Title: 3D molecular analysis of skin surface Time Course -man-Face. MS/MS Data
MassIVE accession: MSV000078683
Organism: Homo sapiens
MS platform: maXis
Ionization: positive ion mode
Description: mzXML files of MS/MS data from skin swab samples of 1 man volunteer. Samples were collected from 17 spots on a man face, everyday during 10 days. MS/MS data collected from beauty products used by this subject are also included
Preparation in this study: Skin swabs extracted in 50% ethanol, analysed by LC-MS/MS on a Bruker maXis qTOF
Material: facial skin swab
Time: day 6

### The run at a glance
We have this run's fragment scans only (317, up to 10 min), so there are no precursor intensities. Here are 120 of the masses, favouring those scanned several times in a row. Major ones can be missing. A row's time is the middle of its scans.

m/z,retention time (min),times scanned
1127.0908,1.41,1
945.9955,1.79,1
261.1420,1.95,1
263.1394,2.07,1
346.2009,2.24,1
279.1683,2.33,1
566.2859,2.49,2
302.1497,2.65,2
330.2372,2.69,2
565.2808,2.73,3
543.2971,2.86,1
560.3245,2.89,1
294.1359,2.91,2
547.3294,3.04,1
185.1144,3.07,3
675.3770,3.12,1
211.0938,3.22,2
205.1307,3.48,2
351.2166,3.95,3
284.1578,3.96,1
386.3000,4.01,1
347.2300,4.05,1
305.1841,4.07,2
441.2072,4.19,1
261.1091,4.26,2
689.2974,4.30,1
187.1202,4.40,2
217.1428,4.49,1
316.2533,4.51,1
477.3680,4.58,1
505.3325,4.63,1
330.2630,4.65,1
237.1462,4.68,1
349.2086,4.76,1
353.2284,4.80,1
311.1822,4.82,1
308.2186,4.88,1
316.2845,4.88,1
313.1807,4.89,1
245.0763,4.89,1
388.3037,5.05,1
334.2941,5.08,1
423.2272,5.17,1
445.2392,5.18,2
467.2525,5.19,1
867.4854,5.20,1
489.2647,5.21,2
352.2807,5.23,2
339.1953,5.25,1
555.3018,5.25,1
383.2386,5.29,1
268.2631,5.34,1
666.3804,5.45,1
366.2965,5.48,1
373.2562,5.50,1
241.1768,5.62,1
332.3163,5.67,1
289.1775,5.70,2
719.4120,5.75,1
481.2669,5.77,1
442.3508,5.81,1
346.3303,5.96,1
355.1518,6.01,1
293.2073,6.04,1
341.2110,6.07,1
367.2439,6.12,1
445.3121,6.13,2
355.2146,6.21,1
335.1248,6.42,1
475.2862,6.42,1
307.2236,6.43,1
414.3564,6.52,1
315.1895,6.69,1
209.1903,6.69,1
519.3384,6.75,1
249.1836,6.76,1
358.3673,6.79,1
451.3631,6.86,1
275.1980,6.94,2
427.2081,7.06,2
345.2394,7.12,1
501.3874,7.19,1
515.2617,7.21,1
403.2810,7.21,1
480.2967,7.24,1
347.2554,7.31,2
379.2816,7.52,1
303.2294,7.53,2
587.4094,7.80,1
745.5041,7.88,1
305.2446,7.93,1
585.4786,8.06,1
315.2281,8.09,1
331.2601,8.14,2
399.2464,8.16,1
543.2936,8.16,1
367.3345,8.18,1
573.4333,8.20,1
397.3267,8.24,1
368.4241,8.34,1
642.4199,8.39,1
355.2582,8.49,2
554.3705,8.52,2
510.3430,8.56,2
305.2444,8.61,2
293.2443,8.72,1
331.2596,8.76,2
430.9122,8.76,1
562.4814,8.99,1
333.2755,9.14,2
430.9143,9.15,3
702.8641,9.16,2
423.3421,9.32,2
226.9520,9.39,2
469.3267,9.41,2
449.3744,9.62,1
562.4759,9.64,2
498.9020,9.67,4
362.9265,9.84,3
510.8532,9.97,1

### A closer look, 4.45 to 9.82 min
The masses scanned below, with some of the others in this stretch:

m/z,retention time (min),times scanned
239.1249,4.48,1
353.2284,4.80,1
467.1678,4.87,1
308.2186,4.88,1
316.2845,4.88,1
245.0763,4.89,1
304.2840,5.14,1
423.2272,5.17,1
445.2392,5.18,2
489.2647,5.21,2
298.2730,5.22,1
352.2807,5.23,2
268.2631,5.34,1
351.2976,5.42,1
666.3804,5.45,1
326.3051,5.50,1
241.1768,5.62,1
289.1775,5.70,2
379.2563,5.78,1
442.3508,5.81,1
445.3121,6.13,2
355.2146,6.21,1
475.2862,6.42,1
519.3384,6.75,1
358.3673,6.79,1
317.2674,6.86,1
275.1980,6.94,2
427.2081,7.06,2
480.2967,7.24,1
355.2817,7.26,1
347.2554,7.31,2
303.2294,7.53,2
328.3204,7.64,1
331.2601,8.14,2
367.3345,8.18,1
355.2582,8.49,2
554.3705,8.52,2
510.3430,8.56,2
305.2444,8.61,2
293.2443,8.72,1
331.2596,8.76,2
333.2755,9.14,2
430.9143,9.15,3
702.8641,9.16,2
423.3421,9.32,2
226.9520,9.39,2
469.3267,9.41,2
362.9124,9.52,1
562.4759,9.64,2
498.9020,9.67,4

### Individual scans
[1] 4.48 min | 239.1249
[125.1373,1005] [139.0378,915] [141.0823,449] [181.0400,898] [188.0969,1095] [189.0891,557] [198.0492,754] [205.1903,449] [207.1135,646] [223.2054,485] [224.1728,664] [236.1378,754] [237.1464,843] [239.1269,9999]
Tentative composition C11H20NaO4+. Another ion of the same compound would help confirm this.

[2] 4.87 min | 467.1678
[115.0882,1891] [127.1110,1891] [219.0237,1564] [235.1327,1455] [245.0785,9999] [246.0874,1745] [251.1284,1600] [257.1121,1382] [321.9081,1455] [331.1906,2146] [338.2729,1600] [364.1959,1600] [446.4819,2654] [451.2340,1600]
Tentative composition C24H28NaO8+. Much of the strong signal is not assigned to this ion.

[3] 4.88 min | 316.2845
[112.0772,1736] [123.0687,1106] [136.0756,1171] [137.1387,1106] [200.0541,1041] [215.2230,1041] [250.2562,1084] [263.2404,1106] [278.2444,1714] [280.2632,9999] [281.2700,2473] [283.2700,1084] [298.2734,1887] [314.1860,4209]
Tentative composition C18H38NO3+. (p = 0.87).
Fragment ions: 298.2734: C18H36NO2+ (loss of H2O) | 280.2632: C18H34NO+ (loss of 2 H2O) | 112.0772: C6H10NO+
Candidates for C18H34O3 [M+NH4]+, with the chance of each: FA 18:1+1O, CCCCCCCCC1OC1CCCCCCCC(=O)O 0.25 | none of these 0.75

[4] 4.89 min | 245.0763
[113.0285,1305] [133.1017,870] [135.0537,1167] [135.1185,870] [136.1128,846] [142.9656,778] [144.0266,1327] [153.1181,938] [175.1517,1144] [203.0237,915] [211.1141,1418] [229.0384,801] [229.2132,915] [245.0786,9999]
Tentative composition C12H14NaO4+. Another ion of the same compound would help confirm this.

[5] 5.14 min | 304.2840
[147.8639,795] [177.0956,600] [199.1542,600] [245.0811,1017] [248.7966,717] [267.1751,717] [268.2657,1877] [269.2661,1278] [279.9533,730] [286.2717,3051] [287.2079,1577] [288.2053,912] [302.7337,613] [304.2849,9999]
Tentative composition C17H38NO3+. Another ion of the same compound would help confirm this.

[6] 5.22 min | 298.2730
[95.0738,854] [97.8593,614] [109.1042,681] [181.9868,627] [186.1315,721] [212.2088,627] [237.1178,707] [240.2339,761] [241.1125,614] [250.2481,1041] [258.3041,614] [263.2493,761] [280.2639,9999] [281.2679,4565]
Composition C18H36NO2+; not identified further. (p = 0.92).
Fragment ions: 280.2639: C18H34NO+ (loss of H2O) | 240.2339: C15H30NO+ (loss of C3H6O)

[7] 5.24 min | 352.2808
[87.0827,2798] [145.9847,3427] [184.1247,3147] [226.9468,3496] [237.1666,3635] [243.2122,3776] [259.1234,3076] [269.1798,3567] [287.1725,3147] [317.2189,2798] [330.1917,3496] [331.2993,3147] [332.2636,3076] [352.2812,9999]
Tentative composition C19H39NNaO3+. Another ion of the same compound would help confirm this. Much of the strong signal is not assigned to this ion.

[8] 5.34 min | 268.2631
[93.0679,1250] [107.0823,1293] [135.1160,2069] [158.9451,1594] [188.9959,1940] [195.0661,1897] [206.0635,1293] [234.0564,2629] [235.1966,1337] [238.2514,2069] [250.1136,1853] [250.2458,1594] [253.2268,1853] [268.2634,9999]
Tentative composition C17H34NO+. Another ion of the same compound would help confirm this. Much of the strong signal is not assigned to this ion.

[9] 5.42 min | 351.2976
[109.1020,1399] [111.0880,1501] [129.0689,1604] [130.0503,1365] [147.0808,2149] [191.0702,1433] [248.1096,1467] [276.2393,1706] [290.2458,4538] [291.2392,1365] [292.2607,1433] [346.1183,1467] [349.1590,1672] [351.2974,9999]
Tentative composition C19H40N2NaO2+. Another ion of the same compound would help confirm this.

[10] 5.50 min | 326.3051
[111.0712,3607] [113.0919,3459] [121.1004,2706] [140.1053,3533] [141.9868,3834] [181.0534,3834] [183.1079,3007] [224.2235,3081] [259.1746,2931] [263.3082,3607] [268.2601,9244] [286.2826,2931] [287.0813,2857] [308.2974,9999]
Tentative composition C20H40NO2+. Much of the strong signal is not assigned to this ion.

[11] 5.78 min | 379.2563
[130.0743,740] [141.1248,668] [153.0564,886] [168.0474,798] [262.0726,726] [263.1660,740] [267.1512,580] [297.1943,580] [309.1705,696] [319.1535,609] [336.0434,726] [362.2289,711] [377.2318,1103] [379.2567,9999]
Tentative composition C19H36N2NaO4+. Another ion of the same compound would help confirm this.

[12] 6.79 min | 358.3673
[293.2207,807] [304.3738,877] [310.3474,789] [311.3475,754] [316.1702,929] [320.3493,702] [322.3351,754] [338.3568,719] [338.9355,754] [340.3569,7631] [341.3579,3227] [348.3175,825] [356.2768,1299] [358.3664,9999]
Tentative composition C22H48NO2+. (p = 0.74).
Fragment ions: 358.3664: precursor | 340.3569: C22H46NO+ (loss of H2O) | 310.3474: C21H44N+ (loss of CH4O2)

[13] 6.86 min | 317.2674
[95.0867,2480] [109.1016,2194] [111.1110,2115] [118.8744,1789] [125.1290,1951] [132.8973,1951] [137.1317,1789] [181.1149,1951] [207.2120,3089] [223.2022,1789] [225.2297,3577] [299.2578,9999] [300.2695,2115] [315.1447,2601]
Ion C18H37O4+, likely [M+H]+ of C18H36O4; structure open.

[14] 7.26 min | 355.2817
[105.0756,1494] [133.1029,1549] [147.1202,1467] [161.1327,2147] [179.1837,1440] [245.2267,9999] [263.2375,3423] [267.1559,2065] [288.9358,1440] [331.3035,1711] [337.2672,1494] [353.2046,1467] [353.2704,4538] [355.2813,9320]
Tentative composition C21H39O4+. Much of the strong signal is not assigned to this ion.

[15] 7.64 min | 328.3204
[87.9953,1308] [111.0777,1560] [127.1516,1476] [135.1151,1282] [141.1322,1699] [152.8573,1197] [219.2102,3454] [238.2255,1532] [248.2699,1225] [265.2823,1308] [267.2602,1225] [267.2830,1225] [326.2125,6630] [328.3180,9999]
Tentative composition C20H42NO2+. Much of the strong signal is not assigned to this ion.

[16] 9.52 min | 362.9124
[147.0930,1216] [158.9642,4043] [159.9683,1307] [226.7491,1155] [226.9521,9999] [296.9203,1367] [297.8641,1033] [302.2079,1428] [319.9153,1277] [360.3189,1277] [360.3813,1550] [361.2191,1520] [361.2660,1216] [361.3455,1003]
Likely inorganic or metal-containing ion. A better scan would help confirm this. (p = 0.71)

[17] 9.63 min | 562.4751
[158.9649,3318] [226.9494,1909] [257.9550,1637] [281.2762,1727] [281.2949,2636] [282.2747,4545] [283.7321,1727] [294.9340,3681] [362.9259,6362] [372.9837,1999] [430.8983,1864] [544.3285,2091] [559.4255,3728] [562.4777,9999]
Tentative composition C33H65NNaO4+. Another ion of the same compound would help confirm this. Much of the strong signal is not assigned to this ion.

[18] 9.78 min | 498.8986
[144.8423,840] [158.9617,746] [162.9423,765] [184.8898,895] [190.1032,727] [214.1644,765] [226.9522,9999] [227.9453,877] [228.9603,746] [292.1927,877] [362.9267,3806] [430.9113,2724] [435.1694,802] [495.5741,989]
Likely salt cluster ion. (p = 0.65)

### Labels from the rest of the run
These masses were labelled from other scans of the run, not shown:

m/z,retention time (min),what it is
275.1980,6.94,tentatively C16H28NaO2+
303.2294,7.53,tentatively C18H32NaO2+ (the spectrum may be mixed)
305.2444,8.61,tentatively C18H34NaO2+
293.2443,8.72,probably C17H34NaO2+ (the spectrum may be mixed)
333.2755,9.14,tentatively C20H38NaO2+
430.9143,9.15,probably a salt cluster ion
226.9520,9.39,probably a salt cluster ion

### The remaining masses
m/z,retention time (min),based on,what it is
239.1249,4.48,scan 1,tentatively C11H20NaO4+
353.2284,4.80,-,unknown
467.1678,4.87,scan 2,tentatively C24H28NaO8+ (the spectrum may be mixed)
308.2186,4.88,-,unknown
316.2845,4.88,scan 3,tentatively C18H38NO3+
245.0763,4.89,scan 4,tentatively C12H14NaO4+
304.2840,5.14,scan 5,tentatively C17H38NO3+
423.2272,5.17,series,"probably a PEG-type polymer or detergent, in a series 44.026 Da apart in neutral mass"
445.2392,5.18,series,"probably a PEG-type polymer or detergent, in a series 44.026 Da apart in neutral mass"
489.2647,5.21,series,"probably a PEG-type polymer or detergent, in a series 44.026 Da apart in neutral mass"
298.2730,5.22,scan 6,C18H36NO2+
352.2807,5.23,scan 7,tentatively C19H39NNaO3+ (the spectrum may be mixed)
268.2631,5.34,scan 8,tentatively C17H34NO+ (the spectrum may be mixed)
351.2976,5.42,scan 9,tentatively C19H40N2NaO2+
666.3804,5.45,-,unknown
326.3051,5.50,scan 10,tentatively C20H40NO2+ (the spectrum may be mixed)
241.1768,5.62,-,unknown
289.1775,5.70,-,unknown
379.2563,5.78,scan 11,tentatively C19H36N2NaO4+
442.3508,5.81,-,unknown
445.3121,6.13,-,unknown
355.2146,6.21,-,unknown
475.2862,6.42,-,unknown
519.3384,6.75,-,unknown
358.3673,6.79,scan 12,tentatively C22H48NO2+
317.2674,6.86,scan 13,probably C18H36O4 [M+H]+
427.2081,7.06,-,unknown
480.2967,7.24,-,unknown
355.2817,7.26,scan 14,tentatively C21H39O4+ (the spectrum may be mixed)
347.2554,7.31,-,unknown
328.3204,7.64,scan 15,tentatively C20H42NO2+ (the spectrum may be mixed)
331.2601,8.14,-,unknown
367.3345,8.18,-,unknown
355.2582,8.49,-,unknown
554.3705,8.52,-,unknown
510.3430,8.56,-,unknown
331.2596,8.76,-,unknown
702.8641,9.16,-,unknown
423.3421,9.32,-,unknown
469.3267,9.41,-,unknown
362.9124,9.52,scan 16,probably an inorganic or metal-containing ion
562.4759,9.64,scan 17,tentatively C33H65NNaO4+ (the spectrum may be mixed)
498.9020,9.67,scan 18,probably a salt cluster ion